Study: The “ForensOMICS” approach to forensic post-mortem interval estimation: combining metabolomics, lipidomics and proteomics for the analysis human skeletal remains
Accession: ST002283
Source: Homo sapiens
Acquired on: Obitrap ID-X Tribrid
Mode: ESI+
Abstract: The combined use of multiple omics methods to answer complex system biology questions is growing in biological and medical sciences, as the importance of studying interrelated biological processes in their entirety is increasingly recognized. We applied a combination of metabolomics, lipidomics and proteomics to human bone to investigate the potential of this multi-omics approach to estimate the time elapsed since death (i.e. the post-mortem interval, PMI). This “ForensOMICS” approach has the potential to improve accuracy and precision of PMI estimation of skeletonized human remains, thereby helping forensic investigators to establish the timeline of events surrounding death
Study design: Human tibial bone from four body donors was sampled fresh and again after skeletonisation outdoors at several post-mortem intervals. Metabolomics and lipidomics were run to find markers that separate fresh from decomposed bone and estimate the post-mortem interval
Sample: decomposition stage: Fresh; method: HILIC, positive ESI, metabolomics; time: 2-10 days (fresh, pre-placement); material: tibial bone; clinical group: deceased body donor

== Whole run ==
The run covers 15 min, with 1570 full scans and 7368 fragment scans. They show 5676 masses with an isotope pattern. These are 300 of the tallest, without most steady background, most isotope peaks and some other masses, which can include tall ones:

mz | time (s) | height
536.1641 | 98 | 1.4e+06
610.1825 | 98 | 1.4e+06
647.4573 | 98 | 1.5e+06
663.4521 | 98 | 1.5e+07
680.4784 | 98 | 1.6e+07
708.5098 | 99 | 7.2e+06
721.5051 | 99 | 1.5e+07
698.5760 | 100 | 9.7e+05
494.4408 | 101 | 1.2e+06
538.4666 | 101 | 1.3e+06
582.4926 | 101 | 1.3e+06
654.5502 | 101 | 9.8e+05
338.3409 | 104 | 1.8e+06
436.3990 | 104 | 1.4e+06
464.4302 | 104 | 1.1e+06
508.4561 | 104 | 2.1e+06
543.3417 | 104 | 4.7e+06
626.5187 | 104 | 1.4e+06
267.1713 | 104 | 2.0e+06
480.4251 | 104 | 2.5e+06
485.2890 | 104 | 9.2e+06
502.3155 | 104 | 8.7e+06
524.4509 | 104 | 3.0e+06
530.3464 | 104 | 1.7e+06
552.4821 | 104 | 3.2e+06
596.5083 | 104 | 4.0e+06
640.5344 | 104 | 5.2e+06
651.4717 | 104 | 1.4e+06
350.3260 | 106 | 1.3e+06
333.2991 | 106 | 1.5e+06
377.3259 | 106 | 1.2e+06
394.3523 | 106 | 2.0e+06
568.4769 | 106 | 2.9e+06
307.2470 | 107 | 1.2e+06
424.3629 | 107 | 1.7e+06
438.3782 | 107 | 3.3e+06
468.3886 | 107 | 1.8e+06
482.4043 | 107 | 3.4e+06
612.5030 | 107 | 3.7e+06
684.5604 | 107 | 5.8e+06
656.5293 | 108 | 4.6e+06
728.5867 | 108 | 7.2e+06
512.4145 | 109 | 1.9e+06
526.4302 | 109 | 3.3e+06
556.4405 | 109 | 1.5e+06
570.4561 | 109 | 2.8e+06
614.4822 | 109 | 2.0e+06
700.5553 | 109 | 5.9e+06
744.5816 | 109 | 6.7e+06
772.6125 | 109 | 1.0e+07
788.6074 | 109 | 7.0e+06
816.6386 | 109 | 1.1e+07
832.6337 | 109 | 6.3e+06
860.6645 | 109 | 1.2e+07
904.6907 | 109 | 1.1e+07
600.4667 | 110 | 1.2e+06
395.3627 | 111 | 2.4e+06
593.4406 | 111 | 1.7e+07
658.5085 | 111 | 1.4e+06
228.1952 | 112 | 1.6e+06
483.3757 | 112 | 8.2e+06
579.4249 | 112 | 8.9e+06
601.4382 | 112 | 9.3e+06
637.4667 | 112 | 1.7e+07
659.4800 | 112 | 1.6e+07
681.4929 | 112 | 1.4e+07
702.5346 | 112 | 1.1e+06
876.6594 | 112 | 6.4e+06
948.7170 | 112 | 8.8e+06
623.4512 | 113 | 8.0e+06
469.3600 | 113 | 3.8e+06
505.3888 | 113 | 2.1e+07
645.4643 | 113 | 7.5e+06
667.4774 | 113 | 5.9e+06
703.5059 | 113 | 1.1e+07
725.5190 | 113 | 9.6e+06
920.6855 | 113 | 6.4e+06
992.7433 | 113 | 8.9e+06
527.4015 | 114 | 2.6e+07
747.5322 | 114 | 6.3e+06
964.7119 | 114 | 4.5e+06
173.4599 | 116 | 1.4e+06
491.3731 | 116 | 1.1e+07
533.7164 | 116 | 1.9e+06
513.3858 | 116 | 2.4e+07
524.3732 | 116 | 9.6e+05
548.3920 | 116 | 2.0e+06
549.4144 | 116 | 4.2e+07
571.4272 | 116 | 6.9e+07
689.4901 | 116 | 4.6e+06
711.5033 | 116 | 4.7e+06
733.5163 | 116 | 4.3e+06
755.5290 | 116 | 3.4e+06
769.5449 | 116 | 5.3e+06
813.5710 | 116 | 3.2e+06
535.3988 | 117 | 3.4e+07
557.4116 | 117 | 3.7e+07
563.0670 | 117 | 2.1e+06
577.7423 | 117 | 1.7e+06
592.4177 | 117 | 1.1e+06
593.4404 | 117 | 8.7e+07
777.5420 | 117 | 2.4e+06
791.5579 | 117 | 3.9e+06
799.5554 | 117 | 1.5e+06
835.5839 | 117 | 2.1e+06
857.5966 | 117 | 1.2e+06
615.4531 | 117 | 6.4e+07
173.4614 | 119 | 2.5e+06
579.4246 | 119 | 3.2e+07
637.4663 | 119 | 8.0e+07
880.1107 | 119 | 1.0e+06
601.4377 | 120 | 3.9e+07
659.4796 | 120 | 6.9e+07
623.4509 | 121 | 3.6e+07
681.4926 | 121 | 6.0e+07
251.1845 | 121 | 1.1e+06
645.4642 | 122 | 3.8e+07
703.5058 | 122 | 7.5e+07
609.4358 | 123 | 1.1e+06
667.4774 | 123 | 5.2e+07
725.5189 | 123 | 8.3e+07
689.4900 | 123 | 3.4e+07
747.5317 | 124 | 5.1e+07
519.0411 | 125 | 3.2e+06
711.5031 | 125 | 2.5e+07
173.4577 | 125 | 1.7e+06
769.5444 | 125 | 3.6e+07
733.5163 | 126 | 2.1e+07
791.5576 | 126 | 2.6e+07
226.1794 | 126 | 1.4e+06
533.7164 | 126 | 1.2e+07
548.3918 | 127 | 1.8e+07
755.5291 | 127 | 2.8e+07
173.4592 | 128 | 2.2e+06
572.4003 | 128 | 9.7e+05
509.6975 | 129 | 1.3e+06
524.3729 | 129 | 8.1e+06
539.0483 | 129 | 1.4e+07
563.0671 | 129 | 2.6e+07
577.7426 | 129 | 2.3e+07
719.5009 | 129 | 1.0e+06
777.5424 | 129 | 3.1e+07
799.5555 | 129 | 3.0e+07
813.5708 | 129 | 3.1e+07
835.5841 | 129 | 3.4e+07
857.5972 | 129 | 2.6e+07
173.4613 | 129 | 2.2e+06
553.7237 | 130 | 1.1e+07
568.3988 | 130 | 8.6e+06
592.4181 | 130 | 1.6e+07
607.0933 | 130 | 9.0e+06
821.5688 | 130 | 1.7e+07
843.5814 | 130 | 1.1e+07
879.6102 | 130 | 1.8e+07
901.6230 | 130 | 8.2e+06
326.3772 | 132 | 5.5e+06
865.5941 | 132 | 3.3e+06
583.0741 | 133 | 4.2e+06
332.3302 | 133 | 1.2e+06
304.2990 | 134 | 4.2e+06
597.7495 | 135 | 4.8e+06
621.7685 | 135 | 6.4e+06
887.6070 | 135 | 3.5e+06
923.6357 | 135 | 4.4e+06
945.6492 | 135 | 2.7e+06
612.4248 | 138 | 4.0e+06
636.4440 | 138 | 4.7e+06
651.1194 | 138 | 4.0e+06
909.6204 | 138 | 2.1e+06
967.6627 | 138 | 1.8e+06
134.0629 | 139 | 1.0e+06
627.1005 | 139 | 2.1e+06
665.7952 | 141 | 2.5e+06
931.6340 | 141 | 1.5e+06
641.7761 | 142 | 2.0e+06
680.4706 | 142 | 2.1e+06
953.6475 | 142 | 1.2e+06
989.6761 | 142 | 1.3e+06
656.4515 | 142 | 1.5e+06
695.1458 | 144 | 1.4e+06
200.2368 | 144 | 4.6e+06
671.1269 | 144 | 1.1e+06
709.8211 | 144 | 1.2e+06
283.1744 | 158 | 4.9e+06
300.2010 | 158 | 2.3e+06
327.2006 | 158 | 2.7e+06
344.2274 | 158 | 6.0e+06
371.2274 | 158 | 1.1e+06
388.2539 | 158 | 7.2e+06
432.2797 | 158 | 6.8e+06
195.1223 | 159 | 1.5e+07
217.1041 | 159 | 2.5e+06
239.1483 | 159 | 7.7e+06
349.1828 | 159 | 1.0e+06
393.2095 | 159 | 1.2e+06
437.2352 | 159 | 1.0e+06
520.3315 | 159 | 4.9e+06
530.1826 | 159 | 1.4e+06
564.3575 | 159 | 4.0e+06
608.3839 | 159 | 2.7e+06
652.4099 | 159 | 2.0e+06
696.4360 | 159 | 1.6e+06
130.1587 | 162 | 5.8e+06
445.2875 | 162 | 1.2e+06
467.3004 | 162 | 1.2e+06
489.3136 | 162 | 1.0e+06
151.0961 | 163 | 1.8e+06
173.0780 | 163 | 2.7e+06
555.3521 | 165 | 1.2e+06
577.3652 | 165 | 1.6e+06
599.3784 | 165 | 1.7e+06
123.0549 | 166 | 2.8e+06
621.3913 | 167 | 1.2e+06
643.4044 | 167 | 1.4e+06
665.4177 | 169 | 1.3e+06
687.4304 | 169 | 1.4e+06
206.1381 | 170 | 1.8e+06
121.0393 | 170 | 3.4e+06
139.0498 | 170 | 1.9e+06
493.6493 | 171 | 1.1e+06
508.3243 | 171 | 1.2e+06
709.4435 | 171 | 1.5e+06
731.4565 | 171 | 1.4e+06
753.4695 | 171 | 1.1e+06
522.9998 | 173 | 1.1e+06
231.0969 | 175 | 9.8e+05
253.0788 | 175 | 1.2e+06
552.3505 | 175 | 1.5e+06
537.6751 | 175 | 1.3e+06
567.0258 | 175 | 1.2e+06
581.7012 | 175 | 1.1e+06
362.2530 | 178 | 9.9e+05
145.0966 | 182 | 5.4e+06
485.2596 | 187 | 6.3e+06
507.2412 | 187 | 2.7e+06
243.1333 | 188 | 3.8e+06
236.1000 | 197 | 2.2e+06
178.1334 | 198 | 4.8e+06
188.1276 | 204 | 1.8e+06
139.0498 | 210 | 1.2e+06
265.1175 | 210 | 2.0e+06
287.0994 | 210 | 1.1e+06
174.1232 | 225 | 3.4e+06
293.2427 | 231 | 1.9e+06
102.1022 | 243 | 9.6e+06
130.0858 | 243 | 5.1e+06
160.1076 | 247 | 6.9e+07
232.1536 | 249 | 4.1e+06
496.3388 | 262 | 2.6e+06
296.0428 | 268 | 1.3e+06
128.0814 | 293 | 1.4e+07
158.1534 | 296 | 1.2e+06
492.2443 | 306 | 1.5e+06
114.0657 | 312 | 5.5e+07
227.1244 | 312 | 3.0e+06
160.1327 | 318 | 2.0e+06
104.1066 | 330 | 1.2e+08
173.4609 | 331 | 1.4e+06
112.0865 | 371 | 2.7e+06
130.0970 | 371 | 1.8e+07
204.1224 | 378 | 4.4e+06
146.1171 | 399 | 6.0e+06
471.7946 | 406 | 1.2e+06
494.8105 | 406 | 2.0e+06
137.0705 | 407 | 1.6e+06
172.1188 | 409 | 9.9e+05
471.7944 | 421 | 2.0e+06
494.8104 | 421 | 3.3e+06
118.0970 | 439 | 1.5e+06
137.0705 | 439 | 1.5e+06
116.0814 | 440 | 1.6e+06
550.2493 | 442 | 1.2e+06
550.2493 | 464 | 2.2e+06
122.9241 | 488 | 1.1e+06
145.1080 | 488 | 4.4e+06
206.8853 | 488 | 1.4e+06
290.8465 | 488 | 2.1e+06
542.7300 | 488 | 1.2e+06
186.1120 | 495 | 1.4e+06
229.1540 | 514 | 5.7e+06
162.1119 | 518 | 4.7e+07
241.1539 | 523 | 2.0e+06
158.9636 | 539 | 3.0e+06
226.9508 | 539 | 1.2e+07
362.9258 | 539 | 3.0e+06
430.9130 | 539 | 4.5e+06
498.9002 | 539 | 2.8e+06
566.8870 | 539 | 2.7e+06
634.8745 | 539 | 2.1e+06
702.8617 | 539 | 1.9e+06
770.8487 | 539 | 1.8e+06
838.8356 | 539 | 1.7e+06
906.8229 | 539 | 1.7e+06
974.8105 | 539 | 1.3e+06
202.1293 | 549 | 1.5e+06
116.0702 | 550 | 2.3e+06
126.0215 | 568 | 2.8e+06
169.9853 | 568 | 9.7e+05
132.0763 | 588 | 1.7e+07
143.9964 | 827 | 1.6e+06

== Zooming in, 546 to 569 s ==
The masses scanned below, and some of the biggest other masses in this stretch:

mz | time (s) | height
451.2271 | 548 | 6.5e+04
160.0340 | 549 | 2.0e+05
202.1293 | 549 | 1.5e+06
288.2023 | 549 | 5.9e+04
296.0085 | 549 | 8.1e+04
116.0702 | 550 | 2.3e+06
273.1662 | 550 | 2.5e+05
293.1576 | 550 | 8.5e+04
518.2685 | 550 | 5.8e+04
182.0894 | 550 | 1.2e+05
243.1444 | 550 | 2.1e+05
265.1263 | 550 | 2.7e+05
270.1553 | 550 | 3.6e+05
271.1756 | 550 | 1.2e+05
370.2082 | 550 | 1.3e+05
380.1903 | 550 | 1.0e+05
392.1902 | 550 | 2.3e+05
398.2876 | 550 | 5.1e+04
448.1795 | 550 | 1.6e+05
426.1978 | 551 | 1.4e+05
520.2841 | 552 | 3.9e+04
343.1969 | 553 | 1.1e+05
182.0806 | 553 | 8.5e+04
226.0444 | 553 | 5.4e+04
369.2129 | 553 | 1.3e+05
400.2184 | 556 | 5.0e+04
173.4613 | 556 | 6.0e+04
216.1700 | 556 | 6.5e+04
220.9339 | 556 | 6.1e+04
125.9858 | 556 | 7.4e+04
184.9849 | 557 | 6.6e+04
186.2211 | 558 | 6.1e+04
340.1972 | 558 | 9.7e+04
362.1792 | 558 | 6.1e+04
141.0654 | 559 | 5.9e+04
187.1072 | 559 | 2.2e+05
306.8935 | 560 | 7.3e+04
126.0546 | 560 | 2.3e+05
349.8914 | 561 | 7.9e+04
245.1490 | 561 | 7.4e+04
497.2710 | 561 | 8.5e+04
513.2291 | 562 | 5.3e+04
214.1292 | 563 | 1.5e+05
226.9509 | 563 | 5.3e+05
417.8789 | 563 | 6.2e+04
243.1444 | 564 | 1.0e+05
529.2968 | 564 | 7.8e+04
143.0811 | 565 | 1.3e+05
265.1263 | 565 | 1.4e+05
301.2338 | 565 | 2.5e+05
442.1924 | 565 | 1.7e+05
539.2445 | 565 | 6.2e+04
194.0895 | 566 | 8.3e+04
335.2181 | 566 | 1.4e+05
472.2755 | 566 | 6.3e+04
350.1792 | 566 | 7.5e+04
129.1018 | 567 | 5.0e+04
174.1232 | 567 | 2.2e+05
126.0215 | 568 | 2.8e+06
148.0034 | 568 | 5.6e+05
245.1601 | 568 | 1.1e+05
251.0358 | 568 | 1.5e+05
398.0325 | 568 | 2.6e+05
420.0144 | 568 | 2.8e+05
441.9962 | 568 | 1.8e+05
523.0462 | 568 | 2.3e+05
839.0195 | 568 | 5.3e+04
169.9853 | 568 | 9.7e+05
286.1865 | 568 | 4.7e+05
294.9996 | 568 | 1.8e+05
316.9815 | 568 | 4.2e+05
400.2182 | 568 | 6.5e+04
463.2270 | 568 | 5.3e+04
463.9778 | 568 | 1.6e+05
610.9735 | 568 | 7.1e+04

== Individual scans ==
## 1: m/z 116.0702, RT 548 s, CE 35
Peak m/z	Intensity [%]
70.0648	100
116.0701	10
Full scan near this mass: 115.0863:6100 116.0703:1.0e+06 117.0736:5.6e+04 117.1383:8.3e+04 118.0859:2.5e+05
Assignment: [M+H]+ of C5H9NO2, probably Proline, O=C(O)C1CCCN1. Class: Carboxylic acids and derivatives. This scan alone may not settle the call.
Structure candidates for C5H9NO2 [M+H]+, most likely first:
0.75 Proline, O=C(O)C1CCCN1
0.03 2-(prop-1-enylamino)acetic acid, CC=CNCC(=O)O
0.22 something else
Peaks:
70.0648 C4H8N+ pyrrolinium (proline/pyrrolidine immonium)
116.0701 precursor

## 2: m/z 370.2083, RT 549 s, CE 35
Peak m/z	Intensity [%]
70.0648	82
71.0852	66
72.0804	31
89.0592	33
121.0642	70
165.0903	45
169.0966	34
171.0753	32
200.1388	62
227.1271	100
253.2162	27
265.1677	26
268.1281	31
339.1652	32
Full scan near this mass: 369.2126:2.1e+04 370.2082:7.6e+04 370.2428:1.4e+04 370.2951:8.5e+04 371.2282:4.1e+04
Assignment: Neutral losses: CH5N to 339.1652. No confident formula. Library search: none. The spectrum may be mixed.

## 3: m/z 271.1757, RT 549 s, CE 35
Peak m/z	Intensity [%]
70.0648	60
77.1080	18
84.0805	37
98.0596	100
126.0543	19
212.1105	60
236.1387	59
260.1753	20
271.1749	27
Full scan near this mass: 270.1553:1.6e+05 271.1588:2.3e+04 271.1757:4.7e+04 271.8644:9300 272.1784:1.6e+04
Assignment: Neutral losses: H2O + NH3 to 236.1387. No confident formula. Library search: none.

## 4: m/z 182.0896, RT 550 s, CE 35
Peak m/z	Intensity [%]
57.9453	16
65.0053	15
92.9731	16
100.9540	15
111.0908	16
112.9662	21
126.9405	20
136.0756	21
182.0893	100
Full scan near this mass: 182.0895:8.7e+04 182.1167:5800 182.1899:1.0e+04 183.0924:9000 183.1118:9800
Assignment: Ion formula C6H13N3NaO2+; adduct and structure open. Another ion of the same compound would help confirm this.

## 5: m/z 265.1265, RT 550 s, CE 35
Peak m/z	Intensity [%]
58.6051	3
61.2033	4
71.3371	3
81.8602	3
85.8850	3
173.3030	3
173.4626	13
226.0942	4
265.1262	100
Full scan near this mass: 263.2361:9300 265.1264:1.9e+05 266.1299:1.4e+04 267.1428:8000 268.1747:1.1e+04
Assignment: Ion formula C10H18N4NaO3+; adduct and structure open. Another ion of the same compound would help confirm this.

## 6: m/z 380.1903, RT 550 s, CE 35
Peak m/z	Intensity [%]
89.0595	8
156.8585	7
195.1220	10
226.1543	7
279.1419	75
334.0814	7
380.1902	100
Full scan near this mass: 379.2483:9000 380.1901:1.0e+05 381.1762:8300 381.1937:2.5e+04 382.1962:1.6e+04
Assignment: No confident formula. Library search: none.

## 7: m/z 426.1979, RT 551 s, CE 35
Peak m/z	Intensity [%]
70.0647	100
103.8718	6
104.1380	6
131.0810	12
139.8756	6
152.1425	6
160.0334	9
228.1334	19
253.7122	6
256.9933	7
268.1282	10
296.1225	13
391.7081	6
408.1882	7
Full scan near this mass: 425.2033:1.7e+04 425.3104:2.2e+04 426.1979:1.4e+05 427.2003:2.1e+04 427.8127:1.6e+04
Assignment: No confident formula. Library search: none.

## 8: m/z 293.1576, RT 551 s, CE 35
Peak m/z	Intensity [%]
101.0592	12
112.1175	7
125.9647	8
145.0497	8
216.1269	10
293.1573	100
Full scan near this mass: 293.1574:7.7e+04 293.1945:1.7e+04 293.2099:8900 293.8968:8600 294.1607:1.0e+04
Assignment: Ion formula probably C12H22N4NaO3+. Another ion of the same compound would help confirm this.

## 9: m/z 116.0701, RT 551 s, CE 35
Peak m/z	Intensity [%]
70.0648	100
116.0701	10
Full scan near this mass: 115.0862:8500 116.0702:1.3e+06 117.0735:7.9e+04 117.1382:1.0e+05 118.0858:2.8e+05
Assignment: [M+H]+ of C5H9NO2, probably Proline, O=C(O)C1CCCN1. Class: Carboxylic acids and derivatives. This scan alone may not settle the call.
Structure candidates for C5H9NO2 [M+H]+, most likely first:
0.75 Proline, O=C(O)C1CCCN1
0.03 2-(prop-1-enylamino)acetic acid, CC=CNCC(=O)O
0.22 something else
Peaks:
70.0648 C4H8N+ pyrrolinium (proline/pyrrolidine immonium)
116.0701 precursor

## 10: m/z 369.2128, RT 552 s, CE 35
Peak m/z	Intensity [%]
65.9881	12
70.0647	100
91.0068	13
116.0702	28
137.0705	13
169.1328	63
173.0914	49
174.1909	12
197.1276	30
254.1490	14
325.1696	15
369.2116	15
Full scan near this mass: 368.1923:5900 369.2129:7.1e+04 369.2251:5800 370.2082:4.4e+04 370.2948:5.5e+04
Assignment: Likely Pro-Val-Gly-Pro, CC(C)C(NC(=O)C1CCCN1)C(=O)NCC(=O)N1CCCC1C(=O)O or a close isomer (C17H28N4O5, [M+H]+). Class: Polypeptides.
Peaks:
70.0647 C4H8N+
116.0702 C5H10NO2+
137.0705 C7H9N2O+
169.1328 C9H17N2O+
173.0914 C7H13N2O3+
197.1276 C10H17N2O2+
254.1490 C12H20N3O3+
369.2116 precursor

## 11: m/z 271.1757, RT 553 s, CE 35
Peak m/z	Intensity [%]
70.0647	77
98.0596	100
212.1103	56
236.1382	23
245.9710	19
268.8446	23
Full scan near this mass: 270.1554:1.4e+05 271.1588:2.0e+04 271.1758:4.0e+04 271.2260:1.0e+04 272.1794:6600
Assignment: Elutes with scan 8, and together they fit one molecule, C12H22N4O3, as [M+Na]+ there and [M+H]+ here. That would make the ion C12H23N4O3+.
Structure candidates for C12H22N4O3 [M+H]+, most likely first:
0.14 NCCCCC(NC(=O)C1CCCN1C=O)C(N)=O (in silico)
0.86 something else
Peaks:
70.0647 C4H8N+
98.0596 C5H8NO+
236.1382 C12H18N3O2+ loss of H2O + NH3

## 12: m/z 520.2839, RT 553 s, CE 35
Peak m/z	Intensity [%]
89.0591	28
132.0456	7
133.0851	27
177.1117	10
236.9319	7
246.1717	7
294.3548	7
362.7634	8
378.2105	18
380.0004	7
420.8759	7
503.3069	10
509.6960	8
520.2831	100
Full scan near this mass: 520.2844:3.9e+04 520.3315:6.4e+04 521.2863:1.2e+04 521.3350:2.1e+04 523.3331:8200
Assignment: No confident formula. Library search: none. The spectrum may be mixed.

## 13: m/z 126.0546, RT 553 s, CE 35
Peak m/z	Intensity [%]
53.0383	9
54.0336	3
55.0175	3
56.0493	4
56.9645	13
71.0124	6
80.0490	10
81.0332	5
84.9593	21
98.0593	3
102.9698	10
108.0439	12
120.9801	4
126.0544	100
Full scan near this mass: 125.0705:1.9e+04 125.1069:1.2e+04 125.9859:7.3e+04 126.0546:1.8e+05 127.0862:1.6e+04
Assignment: Ion formula C6H8NO2+; adduct and structure open. Possibly formed in the source.
Peaks:
53.0383 C4H5+ loss of C2H3NO2
54.0336 C3H4N+ loss of C3H4O2
55.0175 C3H3O+ loss of C3H5NO
56.0493 C3H6N+ loss of C3H2O2
71.0124 C3H3O2+ loss of C3H5N
80.0490 C5H6N+ loss of CH2O2
81.0332 C5H5O+ loss of CH3NO
98.0593 C5H8NO+ loss of CO
108.0439 C6H6NO+ loss of H2O
126.0544 precursor

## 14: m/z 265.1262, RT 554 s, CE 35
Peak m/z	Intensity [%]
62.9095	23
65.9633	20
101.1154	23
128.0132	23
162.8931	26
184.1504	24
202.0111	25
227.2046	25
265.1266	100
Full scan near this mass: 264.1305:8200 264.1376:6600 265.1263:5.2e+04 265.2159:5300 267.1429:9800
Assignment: Ion formula C10H18N4NaO3+; adduct and structure open. Another ion of the same compound would help confirm this. Some main peaks are unassigned, so the spectrum may be mixed.

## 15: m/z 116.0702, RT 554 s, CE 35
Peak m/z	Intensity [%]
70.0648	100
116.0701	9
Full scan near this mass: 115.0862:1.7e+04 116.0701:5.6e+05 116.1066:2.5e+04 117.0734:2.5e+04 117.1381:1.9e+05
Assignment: [M+H]+ of C5H9NO2, probably Proline, O=C(O)C1CCCN1. This scan alone may not settle the call.
Structure candidates for C5H9NO2 [M+H]+, most likely first:
0.76 Proline, O=C(O)C1CCCN1
0.24 something else
Peaks:
70.0648 C4H8N+ pyrrolinium (proline/pyrrolidine immonium)
116.0701 precursor

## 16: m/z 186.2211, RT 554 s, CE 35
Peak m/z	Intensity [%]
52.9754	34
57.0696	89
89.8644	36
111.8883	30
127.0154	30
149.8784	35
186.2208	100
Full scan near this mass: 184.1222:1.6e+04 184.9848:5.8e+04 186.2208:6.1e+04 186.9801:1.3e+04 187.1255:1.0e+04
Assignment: Ion formula C12H28N+; adduct and structure open.

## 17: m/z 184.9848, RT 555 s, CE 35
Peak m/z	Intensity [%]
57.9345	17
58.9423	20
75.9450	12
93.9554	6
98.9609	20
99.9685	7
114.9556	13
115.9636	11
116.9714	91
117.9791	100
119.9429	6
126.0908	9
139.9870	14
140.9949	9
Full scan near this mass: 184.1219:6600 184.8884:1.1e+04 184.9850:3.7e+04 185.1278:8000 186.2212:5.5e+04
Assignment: Likely inorganic or metal-containing ion.

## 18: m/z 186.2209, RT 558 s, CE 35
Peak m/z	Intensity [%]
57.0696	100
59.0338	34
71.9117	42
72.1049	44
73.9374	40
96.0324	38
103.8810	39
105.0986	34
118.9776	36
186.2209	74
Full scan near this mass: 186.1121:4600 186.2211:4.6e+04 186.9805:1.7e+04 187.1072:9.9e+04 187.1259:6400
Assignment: Ion formula C12H28N+; adduct and structure open. Some main peaks are unassigned, so the spectrum may be mixed.

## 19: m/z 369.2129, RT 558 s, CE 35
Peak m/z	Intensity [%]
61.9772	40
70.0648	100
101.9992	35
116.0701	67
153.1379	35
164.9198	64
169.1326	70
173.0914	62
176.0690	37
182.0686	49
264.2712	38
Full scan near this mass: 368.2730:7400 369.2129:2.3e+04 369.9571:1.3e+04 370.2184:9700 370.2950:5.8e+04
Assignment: Tentatively Pro-Val-Gly-Pro, CC(C)C(NC(=O)C1CCCN1)C(=O)NCC(=O)N1CCCC1C(=O)O or a related isomer (C17H28N4O5, [M+H]+). Class: Polypeptides.
Peaks:
70.0648 C4H8N+
116.0701 C5H10NO2+
153.1379 C9H17N2+
169.1326 C9H17N2O+
173.0914 C7H13N2O3+
176.0690 C10H10NO2+
182.0686 C8H10N2O3+•

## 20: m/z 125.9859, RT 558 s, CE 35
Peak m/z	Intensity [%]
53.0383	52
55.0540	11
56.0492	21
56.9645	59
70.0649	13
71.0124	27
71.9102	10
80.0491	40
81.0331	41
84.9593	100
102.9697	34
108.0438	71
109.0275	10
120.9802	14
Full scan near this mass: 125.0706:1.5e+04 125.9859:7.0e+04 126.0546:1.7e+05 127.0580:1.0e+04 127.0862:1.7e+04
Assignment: No confident formula. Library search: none. The spectrum may be mixed.

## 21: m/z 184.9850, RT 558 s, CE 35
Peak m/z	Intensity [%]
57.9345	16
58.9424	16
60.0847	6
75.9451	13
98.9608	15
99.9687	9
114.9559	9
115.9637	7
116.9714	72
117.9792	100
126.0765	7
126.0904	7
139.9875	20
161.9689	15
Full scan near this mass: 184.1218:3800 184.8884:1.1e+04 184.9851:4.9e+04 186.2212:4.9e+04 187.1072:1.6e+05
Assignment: Likely inorganic or metal-containing ion.

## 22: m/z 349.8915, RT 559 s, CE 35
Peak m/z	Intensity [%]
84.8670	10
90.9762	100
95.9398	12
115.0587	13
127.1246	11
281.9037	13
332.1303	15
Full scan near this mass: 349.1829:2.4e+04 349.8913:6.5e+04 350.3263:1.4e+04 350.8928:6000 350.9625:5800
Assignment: Likely inorganic or metal-containing ion.

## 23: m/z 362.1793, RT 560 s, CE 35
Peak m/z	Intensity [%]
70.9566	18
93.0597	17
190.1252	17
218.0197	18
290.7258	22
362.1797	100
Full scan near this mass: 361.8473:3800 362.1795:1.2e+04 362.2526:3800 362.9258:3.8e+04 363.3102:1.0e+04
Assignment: Ion formula probably C15H25N5NaO4+. This scan alone may not settle the call.

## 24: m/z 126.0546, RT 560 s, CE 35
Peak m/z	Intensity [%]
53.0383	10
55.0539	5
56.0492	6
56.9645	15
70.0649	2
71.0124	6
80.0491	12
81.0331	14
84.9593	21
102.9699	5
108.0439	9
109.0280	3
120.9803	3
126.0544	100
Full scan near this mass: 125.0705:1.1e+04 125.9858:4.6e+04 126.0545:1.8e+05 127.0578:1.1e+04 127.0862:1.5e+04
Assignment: Ion formula C6H8NO2+; adduct and structure open. Possibly formed in the source.
Peaks:
53.0383 C4H5+ loss of C2H3NO2
55.0539 C4H7+ loss of C2HNO2
56.0492 C3H6N+ loss of C3H2O2
70.0649 C4H8N+ loss of C2O2
71.0124 C3H3O2+ loss of C3H5N
80.0491 C5H6N+ loss of CH2O2
81.0331 C5H5O+ loss of CH3NO
108.0439 C6H6NO+ loss of H2O
109.0280 C6H5O2+ loss of NH3
126.0544 precursor

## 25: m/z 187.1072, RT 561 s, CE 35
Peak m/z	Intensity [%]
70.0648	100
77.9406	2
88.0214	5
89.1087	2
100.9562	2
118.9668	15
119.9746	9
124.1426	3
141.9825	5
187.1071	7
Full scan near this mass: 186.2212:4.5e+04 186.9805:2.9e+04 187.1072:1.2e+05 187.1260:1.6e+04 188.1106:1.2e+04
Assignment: Ion C8H15N2O3+, likely [M+H]+ of C8H14N2O3; structure open. This scan alone may not settle the call.
Structure candidates for C8H14N2O3 [M+H]+, most likely first:
0.20 Alanyl-proline, CC(N)C(=O)N1CCCC1C(=O)O
0.06 H-pro-ala-oh, CC(NC(=O)C1CCCN1)C(=O)O
0.74 something else
Peaks:
70.0648 C4H8N+
187.1071 precursor

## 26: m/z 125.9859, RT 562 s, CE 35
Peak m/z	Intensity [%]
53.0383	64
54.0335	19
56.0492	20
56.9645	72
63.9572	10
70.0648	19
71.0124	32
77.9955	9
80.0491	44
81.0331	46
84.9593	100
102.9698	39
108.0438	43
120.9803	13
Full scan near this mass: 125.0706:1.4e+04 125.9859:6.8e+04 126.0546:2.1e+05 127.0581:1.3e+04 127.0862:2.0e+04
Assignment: No confident formula. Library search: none. The spectrum may be mixed.

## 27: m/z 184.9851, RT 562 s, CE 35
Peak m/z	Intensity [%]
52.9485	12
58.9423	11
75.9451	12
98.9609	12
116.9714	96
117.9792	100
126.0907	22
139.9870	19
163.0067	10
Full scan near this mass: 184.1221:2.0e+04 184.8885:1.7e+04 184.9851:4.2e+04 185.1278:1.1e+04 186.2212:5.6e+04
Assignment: Likely inorganic or metal-containing ion.

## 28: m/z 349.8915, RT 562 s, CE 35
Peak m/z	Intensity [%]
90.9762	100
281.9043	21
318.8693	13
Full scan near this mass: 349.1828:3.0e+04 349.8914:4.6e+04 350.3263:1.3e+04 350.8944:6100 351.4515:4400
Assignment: Likely inorganic or metal-containing ion. This scan alone may not settle the call.

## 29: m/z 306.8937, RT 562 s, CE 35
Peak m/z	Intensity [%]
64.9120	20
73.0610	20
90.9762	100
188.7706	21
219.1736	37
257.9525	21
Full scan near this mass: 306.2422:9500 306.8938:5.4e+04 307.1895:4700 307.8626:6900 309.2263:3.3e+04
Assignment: Likely inorganic or metal-containing ion.

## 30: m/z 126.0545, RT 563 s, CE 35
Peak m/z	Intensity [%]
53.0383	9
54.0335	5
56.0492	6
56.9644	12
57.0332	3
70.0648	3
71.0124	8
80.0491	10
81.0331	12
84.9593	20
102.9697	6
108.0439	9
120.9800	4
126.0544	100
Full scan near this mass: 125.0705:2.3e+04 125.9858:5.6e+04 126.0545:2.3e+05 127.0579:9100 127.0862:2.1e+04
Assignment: Ion C6H8NO2+, likely [M+H]+ of C6H7NO2; structure open.
Structure candidates for C6H7NO2 [M+H]+, most likely first:
0.09 7-methyl-4H-1,4-oxazepin-5-one, CC1=CC(=O)NC=CO1
0.06 2-methyl-4H-1,4-oxazepin-5-one, CC1=CNC(=O)C=CO1
0.04 Cc1occc(=O)c1N (in silico)
0.03 2-methyl-1,4-oxazepin-6-ol, CC1=CN=CC(O)=CO1
0.03 Cc1c(N)occc1=O (in silico)
0.75 something else
Peaks:
53.0383 C4H5+ loss of C2H3NO2
54.0335 C3H4N+ loss of C3H4O2
56.0492 C3H6N+ loss of C3H2O2
57.0332 C3H5O+ loss of C3H3NO
70.0648 C4H8N+ loss of C2O2
71.0124 C3H3O2+ loss of C3H5N
80.0491 C5H6N+ loss of CH2O2
81.0331 C5H5O+ loss of CH3NO
108.0439 C6H6NO+ loss of H2O
126.0544 precursor

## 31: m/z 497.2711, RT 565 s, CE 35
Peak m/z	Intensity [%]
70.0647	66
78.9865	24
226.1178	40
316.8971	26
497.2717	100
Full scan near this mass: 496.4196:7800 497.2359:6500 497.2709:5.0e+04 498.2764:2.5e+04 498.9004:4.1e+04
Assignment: Ion C22H37N6O7+, likely [M+H]+ of C22H36N6O7; structure open. Class: Polypeptides. This scan alone may not settle the call.
Peaks:
70.0647 C4H8N+
226.1178 C10H16N3O3+
497.2717 precursor

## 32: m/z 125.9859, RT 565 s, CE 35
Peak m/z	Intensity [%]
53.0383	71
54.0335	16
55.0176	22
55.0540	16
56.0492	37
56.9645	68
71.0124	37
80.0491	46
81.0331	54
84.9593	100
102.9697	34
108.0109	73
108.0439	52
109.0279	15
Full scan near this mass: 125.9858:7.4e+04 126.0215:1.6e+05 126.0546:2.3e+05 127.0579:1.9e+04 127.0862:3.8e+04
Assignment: No confident formula. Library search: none. The spectrum may be mixed.

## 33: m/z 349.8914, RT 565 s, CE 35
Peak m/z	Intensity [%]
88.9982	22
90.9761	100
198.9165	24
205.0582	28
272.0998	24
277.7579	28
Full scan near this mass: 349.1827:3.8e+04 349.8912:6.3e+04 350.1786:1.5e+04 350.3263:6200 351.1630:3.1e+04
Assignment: Likely inorganic or metal-containing ion. This scan alone may not settle the call.

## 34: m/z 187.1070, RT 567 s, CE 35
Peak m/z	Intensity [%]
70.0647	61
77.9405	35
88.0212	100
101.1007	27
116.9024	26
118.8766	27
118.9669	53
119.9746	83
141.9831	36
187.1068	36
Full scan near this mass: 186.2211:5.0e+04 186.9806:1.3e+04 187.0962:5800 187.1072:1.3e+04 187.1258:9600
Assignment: Ion C8H15N2O3+, likely [M+H]+ of C8H14N2O3; structure open. Some main peaks are unassigned, so the spectrum may be mixed. The spectrum may be mixed.

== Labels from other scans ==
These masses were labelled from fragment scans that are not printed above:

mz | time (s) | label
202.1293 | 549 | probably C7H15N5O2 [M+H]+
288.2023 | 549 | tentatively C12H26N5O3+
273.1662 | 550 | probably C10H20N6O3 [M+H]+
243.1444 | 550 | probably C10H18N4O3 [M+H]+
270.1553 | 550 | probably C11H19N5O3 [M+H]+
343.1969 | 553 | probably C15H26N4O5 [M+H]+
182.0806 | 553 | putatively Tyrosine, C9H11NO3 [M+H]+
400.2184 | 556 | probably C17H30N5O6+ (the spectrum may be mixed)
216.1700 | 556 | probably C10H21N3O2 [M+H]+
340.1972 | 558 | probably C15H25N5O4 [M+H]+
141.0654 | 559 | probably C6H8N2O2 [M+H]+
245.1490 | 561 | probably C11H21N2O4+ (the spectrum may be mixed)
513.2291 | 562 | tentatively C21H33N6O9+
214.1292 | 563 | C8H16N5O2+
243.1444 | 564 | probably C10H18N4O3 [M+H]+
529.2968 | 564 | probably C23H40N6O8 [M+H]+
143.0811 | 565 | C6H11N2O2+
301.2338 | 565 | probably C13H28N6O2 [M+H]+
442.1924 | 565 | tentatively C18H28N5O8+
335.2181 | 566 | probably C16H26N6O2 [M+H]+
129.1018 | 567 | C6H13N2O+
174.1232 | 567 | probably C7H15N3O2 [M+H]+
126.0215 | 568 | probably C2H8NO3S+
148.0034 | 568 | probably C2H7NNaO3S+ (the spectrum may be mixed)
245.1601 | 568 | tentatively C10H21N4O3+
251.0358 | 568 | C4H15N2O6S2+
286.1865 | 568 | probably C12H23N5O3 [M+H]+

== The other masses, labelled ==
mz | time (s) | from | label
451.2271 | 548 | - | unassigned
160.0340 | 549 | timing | probably [M+2Na-H]+ of the molecule that gives 116.0702 (likely Proline)
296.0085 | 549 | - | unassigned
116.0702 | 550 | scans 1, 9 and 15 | likely Proline, C5H9NO2 [M+H]+
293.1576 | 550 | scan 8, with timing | probably [M+Na]+ of the molecule that gives 271.1756 (C12H22N4O3)
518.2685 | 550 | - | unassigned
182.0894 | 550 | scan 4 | probably C6H13N3NaO2+
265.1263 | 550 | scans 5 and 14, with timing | probably [M+Na]+ of the molecule that gives 243.1444 (C10H18N4O3)
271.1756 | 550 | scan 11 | probably C12H22N4O3 [M+H]+
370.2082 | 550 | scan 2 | unassigned
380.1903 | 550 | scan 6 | unassigned
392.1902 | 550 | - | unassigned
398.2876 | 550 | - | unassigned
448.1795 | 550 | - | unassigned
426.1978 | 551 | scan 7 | unassigned
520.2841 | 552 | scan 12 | unassigned
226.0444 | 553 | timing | probably [M+2Na-H]+ of the molecule that gives 182.0806 (putatively Tyrosine)
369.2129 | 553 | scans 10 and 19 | likely Pro-Val-Gly-Pro or an isomer, C17H28N4O5 [M+H]+
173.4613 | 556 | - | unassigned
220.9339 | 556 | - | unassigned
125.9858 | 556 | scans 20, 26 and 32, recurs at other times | unassigned (perhaps background, or a peak's tail)
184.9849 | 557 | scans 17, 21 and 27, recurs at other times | probably an inorganic or metal-containing ion (perhaps background, or a peak's tail)
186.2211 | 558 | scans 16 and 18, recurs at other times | probably C12H28N+ (perhaps background, or a peak's tail)
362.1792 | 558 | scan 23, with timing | probably [M+Na]+ of the molecule that gives 340.1972 (C15H25N5O4)
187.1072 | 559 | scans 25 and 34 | probably C8H14N2O3 [M+H]+
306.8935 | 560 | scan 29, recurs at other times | probably an inorganic or metal-containing ion (perhaps background, or a peak's tail)
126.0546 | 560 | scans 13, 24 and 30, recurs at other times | probably C6H7NO2 [M+H]+ (perhaps background, or a peak's tail)
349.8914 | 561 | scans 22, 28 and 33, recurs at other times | probably an inorganic or metal-containing ion (perhaps background, or a peak's tail)
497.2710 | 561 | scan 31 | probably C22H36N6O7 [M+H]+
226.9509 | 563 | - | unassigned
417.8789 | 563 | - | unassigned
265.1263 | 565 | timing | probably [M+Na]+ of the molecule that gives 243.1444 (C10H18N4O3)
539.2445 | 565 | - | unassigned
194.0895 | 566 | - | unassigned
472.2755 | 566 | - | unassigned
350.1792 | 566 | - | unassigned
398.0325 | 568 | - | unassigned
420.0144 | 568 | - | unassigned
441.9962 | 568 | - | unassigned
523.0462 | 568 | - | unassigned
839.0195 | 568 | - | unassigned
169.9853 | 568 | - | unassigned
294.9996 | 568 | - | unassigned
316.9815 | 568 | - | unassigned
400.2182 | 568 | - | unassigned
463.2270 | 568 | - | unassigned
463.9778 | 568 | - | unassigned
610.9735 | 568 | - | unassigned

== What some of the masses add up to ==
- At 550 s, 2 masses probably come from one molecule, likely Proline (C5H9NO2): 116.0702 [M+H]+ and 160.0340 [M+2Na-H]+.
- At 550 s, 2 masses probably come from one molecule, C12H22N4O3: 271.1756 [M+H]+ and 293.1576 [M+Na]+.
- At 550 s, 2 masses probably come from one molecule, C10H18N4O3: 243.1444 [M+H]+ and 265.1263 [M+Na]+.
- At 553 s, 2 masses probably come from one molecule, putatively Tyrosine (C9H11NO3): 182.0806 [M+H]+ and 226.0444 [M+2Na-H]+.
- At 558 s, 2 masses probably come from one molecule, C15H25N5O4: 340.1972 [M+H]+ and 362.1792 [M+Na]+.
- At 564 s, 2 masses probably come from one molecule, C10H18N4O3: 243.1444 [M+H]+ and 265.1263 [M+Na]+.